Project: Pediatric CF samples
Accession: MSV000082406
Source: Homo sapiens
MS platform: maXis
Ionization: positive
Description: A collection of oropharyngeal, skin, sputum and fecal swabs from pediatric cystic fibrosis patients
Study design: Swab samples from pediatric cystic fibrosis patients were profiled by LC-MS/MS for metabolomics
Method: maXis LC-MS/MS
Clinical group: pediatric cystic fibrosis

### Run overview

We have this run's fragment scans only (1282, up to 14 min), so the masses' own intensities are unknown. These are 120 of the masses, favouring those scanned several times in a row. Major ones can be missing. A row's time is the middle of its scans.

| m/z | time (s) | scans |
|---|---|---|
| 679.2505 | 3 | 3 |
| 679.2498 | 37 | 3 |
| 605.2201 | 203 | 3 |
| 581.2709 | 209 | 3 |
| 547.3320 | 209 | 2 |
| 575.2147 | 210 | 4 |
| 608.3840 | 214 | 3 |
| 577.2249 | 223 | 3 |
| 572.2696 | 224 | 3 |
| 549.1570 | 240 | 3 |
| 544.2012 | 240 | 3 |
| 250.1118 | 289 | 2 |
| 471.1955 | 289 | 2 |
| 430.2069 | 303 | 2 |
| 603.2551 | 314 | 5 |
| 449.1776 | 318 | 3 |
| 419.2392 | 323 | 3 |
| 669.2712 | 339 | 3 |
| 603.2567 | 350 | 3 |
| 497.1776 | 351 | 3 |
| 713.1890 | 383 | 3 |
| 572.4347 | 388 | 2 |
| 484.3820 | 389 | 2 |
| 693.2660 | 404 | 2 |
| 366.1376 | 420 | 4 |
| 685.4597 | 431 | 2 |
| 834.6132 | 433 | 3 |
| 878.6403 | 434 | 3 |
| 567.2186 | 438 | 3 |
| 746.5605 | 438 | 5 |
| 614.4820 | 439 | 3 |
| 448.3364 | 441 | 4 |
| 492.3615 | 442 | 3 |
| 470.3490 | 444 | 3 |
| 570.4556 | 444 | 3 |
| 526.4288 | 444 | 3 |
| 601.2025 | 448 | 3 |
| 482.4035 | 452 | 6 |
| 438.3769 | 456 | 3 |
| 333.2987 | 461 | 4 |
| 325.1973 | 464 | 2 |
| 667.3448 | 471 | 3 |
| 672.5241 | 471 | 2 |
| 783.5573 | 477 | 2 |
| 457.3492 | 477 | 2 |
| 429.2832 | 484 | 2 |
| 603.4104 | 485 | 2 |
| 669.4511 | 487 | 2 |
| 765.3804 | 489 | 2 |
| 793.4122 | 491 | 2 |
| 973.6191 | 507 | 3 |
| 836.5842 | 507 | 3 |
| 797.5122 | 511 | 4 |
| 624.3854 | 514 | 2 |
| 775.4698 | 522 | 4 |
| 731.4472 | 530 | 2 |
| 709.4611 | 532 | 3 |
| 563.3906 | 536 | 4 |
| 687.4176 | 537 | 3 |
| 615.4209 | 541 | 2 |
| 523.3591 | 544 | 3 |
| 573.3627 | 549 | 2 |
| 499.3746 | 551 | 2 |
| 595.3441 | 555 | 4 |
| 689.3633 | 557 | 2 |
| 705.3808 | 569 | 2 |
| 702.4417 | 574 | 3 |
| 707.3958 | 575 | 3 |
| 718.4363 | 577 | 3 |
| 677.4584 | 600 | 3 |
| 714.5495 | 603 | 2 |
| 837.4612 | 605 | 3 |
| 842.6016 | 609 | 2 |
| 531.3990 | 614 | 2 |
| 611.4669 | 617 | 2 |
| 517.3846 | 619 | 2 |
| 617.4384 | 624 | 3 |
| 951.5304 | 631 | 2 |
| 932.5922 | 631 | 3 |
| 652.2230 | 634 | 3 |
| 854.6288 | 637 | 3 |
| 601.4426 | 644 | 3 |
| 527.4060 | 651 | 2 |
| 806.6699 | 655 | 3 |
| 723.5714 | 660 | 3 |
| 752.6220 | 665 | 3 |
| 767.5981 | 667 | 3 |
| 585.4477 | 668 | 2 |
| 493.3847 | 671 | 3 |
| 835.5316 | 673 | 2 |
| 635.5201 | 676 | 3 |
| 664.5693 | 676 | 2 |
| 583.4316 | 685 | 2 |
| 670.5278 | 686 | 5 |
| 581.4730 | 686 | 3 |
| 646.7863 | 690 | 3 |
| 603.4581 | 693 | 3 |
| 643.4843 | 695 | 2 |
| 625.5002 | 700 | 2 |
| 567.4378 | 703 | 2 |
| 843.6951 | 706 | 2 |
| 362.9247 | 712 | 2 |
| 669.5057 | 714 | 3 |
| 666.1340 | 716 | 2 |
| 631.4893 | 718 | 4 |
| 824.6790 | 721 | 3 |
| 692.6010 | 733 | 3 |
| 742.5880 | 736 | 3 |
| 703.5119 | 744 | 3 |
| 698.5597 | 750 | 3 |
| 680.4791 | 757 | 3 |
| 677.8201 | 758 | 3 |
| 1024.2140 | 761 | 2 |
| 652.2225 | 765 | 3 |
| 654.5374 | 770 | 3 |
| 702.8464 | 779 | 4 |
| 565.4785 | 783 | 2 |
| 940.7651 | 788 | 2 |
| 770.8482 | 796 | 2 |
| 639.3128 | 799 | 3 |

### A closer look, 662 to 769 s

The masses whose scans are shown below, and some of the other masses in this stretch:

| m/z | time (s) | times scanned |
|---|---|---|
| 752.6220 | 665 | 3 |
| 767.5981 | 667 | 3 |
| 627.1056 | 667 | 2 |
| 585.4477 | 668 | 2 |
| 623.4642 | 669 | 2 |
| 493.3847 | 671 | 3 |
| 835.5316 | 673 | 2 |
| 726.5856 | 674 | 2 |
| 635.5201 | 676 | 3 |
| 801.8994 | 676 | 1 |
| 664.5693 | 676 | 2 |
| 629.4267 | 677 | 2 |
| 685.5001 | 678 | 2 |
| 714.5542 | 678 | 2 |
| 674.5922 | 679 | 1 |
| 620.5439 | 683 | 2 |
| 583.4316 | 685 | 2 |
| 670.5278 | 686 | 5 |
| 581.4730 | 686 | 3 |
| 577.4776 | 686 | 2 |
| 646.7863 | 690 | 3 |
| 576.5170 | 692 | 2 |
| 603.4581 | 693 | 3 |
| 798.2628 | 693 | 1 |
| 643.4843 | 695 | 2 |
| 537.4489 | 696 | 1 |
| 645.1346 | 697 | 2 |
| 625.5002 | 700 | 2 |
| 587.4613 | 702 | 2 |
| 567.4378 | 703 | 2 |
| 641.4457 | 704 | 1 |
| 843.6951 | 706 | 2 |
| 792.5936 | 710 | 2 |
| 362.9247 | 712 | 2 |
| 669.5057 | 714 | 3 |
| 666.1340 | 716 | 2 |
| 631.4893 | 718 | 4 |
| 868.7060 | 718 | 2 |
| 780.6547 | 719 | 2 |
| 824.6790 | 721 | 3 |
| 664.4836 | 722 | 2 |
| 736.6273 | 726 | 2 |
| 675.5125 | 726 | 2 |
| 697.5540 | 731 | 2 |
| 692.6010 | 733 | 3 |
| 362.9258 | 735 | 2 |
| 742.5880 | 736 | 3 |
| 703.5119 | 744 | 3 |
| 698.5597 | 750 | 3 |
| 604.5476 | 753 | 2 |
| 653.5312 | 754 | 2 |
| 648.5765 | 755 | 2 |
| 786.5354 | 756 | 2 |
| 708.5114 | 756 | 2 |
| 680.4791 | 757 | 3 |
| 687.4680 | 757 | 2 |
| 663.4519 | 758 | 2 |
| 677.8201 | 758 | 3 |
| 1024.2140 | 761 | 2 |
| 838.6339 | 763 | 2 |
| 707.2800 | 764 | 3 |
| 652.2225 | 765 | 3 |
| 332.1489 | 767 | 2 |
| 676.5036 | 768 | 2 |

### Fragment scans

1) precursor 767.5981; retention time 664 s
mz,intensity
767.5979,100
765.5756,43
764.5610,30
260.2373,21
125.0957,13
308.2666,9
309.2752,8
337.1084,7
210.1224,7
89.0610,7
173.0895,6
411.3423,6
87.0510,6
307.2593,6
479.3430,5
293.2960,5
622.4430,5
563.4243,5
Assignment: Small ions: 125.0957 C8H13O+.

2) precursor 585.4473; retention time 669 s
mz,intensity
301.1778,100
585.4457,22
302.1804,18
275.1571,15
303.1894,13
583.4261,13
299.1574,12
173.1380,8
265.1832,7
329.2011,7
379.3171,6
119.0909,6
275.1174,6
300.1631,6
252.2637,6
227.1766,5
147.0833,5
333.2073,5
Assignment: Best ion formula, uncertain: C37H61O5+. This scan alone may not settle the call.
Peaks:
  301.1778: C19H25O3+
  585.4457: C37H61O5+ precursor

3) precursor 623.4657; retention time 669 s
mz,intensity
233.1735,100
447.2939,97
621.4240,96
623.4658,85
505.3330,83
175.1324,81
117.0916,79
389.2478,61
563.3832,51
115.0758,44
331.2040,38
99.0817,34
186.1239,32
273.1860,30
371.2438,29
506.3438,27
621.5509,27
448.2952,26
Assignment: Best ion formula, uncertain: C38H64NaO5+. Another ion of the same compound would help confirm this. Some main peaks are unassigned, so the spectrum may be mixed.

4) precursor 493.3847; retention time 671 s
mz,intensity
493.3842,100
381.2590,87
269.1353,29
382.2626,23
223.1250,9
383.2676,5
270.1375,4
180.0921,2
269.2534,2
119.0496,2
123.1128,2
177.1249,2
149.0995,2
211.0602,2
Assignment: Ion C28H54NaO5+, likely [M+Na]+ of C28H54O5; structure open.
Peaks:
  269.1353: C12H22NaO5+
  381.2590: C20H38NaO5+
  493.3842: C28H54NaO5+ precursor
Ranked candidates for C28H54O5 [M+Na]+:
  2-ethylhexyl 6-[6-(2-ethylhexoxy)-6-oxohexoxy]hexanoate, CCCCC(CC)COC(=O)CCCCCOCCCCCC(=O)OCC(CC)CCCC 0.21
  CCCCC(CC)COC(=O)CC(OCC(CC)CCCC)C(=O)OCC(CC)CCCC (in silico) 0.03
  other 0.76

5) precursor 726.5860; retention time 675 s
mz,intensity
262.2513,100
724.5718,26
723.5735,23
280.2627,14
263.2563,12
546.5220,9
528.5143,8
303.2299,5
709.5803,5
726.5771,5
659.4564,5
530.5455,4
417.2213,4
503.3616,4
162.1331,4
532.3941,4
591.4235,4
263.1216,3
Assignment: Ion C42H80NO8+, likely [M+H]+ of C42H79NO8; structure open. Class: Sphingolipids.
Peaks:
  262.2513: C18H32N+
  280.2627: C18H34NO+
  303.2299: C20H31O2+
  528.5143: C36H66NO+
  546.5220: C36H68NO2+

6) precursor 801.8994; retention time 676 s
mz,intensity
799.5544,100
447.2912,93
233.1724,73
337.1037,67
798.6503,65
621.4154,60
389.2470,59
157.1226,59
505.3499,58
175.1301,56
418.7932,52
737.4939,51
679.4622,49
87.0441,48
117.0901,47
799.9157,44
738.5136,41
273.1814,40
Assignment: Small ions: 157.1226 C9H17O2+, 87.0441 C4H7O2+.

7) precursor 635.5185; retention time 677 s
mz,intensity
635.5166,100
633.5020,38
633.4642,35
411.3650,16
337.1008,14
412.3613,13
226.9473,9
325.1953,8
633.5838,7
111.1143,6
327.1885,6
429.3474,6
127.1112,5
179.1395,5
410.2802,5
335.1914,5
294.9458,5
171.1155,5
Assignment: Small ions: 171.1155 C13H15+.

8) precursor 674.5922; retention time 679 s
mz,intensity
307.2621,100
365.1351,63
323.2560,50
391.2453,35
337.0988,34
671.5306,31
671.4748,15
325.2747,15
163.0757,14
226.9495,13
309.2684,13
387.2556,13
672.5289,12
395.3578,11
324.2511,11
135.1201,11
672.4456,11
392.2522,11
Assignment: Not annotated.

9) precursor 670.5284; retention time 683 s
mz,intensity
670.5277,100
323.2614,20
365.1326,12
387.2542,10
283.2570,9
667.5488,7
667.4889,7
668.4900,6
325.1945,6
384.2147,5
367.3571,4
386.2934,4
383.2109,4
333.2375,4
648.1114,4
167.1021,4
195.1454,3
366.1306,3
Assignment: No annotation.

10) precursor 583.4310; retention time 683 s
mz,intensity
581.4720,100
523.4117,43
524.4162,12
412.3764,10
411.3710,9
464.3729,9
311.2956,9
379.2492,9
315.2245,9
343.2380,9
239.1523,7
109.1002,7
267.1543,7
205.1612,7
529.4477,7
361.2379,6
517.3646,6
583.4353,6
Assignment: Best ion formula, uncertain: C35H60NaO5+. Another ion of the same compound would help confirm this.

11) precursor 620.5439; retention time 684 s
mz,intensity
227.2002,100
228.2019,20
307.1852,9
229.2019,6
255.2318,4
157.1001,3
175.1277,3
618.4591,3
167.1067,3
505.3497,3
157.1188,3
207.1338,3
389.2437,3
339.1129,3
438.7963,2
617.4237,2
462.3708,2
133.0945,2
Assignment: [M+NH4]+ of C35H70O7; a weak lead is CCCCCCCCCCCCCOCCOCCOCCOCCOCCOC(=O)CCCCCCCCCCC or something close to it.
Peaks:
  227.2002: C14H27O2+
  255.2318: C16H31O2+

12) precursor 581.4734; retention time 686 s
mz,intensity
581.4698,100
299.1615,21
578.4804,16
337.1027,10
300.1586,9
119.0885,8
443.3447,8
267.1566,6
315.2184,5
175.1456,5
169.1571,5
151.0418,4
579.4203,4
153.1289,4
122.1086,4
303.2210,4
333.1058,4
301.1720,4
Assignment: The ion is C33H66NaO6+. Another ion of the same compound would help confirm this.

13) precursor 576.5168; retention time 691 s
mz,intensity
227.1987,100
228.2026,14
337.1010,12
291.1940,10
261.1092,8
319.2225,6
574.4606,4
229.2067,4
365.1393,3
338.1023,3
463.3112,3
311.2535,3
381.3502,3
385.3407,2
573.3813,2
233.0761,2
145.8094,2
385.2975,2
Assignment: [M+NH4]+ of C33H66O6; a weak lead is 2-[2-[2-(2-tridecoxyethoxy)ethoxy]ethoxy]ethyl dodecanoate, CCCCCCCCCCCCCOCCOCCOCCOCCOC(=O)CCCCCCCCCCC or something close to it. Class: Fatty Acyls.
Peaks:
  227.1987: C14H27O2+

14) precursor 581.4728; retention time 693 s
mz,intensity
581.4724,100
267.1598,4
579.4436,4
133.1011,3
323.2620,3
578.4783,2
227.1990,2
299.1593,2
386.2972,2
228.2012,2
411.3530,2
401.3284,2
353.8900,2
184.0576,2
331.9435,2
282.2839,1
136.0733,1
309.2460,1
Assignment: The ion is C33H66NaO6+. Another ion of the same compound would help confirm this.

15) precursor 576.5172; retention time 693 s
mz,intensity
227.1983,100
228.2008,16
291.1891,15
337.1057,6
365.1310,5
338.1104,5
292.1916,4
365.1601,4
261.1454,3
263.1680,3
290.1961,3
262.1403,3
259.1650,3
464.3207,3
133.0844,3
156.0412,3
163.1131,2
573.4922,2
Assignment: Ion C33H70NO6+, likely [M+NH4]+ of C33H66O6; structure open.

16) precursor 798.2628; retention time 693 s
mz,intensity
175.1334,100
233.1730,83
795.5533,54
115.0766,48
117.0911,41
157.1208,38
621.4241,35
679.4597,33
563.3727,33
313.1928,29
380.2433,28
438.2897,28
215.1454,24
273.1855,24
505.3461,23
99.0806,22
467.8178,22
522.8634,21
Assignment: Small ions: 117.0911 C6H13O2+, 99.0806 C6H11O+.

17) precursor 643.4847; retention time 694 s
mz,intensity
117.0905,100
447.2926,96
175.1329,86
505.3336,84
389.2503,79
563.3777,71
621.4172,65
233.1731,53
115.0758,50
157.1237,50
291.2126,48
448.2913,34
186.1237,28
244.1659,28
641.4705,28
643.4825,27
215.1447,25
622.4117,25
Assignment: Small ions: 115.0758 C6H11O2+.

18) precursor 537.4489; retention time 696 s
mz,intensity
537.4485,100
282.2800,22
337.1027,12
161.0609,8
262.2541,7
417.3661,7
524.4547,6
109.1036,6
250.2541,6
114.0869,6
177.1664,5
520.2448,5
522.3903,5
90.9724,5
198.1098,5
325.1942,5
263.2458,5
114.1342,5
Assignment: Best ion formula, uncertain: C31H62NaO5+. Another ion of the same compound would help confirm this.

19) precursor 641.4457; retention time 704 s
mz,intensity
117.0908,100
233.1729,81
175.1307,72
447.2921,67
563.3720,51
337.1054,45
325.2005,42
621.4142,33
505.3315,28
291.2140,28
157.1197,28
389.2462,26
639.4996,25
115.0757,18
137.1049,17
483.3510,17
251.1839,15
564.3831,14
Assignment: Small ions: 117.0908 C6H13O2+, 115.0757 C6H11O2+.

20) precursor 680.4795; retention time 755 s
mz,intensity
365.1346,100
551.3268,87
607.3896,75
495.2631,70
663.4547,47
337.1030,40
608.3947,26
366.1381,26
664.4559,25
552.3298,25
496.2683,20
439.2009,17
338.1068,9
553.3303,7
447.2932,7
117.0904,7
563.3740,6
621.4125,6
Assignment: Best ion formula, uncertain: C42H67NO4P+. Class: Organic phosphoric acids and derivatives. This scan alone may not settle the call.
Peaks:
  439.2009: C26H32O4P+
  495.2631: C30H40O4P+
  551.3268: C34H48O4P+
  607.3896: C38H56O4P+
  663.4547: C42H64O4P+

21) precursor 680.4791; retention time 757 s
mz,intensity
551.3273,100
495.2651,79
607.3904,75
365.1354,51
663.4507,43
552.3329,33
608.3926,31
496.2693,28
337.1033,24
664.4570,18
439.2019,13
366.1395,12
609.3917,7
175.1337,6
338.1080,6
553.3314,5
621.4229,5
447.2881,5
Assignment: [M+NH4]+ of C42H63O4P, probably Tris(2,4-di-tert-butylphenyl)phosphate, CC(C)(C)c1ccc(OP(=O)(Oc2ccc(C(C)(C)C)cc2C(C)(C)C)Oc2ccc(C(C)(C)C)cc2C(C)(C)C)c(C(C)(C)C)c1. Class: Organic phosphoric acids and derivatives. This scan alone may not settle the call.
Peaks:
  439.2019: C26H32O4P+
  495.2651: C30H40O4P+
  551.3273: C34H48O4P+
  607.3904: C38H56O4P+
  663.4507: C42H64O4P+
Ranked candidates for C42H63O4P [M+NH4]+:
  Tris(2,4-di-tert-butylphenyl)phosphate, CC(C)(C)c1ccc(OP(=O)(Oc2ccc(C(C)(C)C)cc2C(C)(C)C)Oc2ccc(C(C)(C)C)cc2C(C)(C)C)c(C(C)(C)C)c1 0.75
  other 0.25

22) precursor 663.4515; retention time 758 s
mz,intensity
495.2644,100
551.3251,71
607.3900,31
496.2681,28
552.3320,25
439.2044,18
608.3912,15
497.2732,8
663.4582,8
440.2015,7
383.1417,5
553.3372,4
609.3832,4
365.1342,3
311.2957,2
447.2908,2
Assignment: Comes out with scan 21, and together they fit one molecule, C42H63O4P, as [M+NH4]+ there and [M+H]+ here. Level 2: Tris(2,4-di-tert-butylphenyl)phosphate | C42H63O4P | [M+H]+ | CC(C)(C)c1ccc(OP(=O)(Oc2ccc(C(C)(C)C)cc2C(C)(C)C)Oc2ccc(C(C)(C)C)cc2C(C)(C)C)c(C(C)(C)C)c1. Class: Organic phosphoric acids and derivatives.
Peaks:
  495.2644: C30H40O4P+
  551.3251: C34H48O4P+
  552.3320: C34H49O4P+•
  607.3900: C38H56O4P+
  663.4582: C42H64O4P+ precursor

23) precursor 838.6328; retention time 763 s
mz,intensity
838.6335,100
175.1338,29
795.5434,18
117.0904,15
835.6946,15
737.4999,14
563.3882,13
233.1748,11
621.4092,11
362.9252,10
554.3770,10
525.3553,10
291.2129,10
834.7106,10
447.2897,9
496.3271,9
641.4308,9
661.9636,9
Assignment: Best ion formula, uncertain: C46H89NNaO10+. Another ion of the same compound would help confirm this.

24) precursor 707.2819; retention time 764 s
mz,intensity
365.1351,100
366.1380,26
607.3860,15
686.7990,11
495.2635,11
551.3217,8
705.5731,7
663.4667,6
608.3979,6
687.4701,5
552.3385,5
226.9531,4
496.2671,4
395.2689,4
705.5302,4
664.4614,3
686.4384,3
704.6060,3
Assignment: Best ion formula, uncertain: C40H44NaO10+. This scan alone may not settle the call.
Peaks:
  365.1351: C20H22NaO5+
  495.2635: C35H36NaO+

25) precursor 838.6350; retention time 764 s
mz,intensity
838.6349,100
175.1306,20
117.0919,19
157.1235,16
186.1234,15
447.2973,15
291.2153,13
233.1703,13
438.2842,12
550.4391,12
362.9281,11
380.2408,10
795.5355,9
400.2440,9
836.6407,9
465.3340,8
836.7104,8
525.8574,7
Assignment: Best ion formula, uncertain: C46H89NNaO10+. Another ion of the same compound would help confirm this.

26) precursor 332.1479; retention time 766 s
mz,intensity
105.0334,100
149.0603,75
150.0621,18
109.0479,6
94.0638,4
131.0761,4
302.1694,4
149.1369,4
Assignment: [M+NH4]+ of C18H18O5, probably Diethylene glycol dibenzoate, O=C(OCCOCCOC(=O)c1ccccc1)c1ccccc1. This scan alone may not settle the call.
Peaks:
  105.0334: C7H5O+ benzoyl
Ranked candidates for C18H18O5 [M+NH4]+:
  Diethylene glycol dibenzoate, O=C(OCCOCCOC(=O)c1ccccc1)c1ccccc1 0.78
  other 0.22

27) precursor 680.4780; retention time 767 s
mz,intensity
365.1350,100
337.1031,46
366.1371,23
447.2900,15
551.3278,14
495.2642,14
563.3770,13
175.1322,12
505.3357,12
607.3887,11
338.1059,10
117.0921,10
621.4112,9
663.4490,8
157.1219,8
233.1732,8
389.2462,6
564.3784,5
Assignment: Best ion formula, uncertain: C42H67NO4P+. This scan alone may not settle the call.

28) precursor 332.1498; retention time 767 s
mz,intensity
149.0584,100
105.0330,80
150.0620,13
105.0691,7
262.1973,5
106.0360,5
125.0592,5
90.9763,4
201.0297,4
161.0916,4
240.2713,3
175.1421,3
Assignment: [M+NH4]+ of C18H18O5, probably Diethylene glycol dibenzoate, O=C(OCCOCCOC(=O)c1ccccc1)c1ccccc1. This scan alone may not settle the call.
Peaks:
  105.0330: C7H5O+ benzoyl
  105.0691: C8H9+
  125.0592: C7H9O2+
  149.0584: C9H9O2+
Ranked candidates for C18H18O5 [M+NH4]+:
  Diethylene glycol dibenzoate, O=C(OCCOCCOC(=O)c1ccccc1)c1ccccc1 0.73
  other 0.27

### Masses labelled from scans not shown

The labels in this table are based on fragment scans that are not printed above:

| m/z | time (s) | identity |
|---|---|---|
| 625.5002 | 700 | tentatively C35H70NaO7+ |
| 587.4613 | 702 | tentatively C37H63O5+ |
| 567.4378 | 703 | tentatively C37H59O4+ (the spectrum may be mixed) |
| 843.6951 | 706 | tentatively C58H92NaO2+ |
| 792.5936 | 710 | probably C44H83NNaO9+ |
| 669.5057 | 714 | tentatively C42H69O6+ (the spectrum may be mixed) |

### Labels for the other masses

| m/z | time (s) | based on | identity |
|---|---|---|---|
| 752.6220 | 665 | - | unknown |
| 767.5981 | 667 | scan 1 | unknown |
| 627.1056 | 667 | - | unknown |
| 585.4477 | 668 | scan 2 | tentatively C37H61O5+ |
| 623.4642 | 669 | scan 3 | tentatively C38H64NaO5+ (the spectrum may be mixed) |
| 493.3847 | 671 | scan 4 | probably C28H54O5 [M+Na]+ |
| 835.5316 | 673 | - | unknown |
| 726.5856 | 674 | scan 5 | probably C42H79NO8 [M+H]+ |
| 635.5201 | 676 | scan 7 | unknown |
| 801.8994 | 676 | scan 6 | unknown |
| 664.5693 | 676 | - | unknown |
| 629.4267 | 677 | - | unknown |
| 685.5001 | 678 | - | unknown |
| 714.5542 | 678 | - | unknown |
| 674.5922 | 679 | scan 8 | unknown |
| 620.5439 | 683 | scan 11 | tentatively CCCCCCCCCCCCCOCCOCCOCCOCCOCCOC(=O)CCCCCCCCCCC or an isomer, C35H70O7 [M+NH4]+, usually a lab contaminant |
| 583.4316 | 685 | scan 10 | tentatively C35H60NaO5+ |
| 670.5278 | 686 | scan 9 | unknown |
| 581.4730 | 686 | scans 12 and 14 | probably C33H66NaO6+ |
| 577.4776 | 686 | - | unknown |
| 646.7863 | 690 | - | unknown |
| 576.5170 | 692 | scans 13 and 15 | tentatively 2-[2-[2-(2-tridecoxyethoxy)ethoxy]ethoxy]ethyl dodecanoate or an isomer, C33H66O6 [M+NH4]+, usually a lab contaminant |
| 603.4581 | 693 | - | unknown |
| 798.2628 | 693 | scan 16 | unknown |
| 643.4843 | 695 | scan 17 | unknown |
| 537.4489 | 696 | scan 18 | tentatively C31H62NaO5+ |
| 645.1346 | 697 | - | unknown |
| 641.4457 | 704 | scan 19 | unknown |
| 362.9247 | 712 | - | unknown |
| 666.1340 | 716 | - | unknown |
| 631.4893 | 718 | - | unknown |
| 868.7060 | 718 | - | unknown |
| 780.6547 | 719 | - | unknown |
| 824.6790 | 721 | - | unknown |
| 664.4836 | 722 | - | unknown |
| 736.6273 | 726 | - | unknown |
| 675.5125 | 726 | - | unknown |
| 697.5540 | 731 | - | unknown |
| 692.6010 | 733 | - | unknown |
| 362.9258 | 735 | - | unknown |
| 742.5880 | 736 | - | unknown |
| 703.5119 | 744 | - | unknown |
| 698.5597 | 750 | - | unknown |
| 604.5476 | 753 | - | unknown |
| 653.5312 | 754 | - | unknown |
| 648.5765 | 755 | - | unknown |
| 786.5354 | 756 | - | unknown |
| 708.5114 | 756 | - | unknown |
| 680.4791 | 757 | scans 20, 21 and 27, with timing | probably [M+NH4]+ of the molecule that gives 663.4519 (putatively Tris(2,4-di-tert-butylphenyl)phosphate), usually a lab contaminant |
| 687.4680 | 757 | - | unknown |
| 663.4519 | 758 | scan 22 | putatively Tris(2,4-di-tert-butylphenyl)phosphate, C42H63O4P [M+H]+, usually a lab contaminant |
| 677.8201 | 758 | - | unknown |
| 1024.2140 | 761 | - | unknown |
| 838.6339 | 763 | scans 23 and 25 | tentatively C46H89NNaO10+ |
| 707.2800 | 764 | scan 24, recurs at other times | tentatively C40H44NaO10+ (perhaps background, or a peak's tail) |
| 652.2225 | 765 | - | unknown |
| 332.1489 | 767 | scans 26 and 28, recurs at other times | likely Diethylene glycol dibenzoate, C18H18O5 [M+NH4]+, usually a lab contaminant (perhaps background, or a peak's tail) |
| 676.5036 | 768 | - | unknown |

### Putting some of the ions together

- At 758 s, 2 masses probably come from one molecule, putatively Tris(2,4-di-tert-butylphenyl)phosphate (C42H63O4P), usually a lab contaminant: 663.4519 [M+H]+ and 680.4791 [M+NH4]+.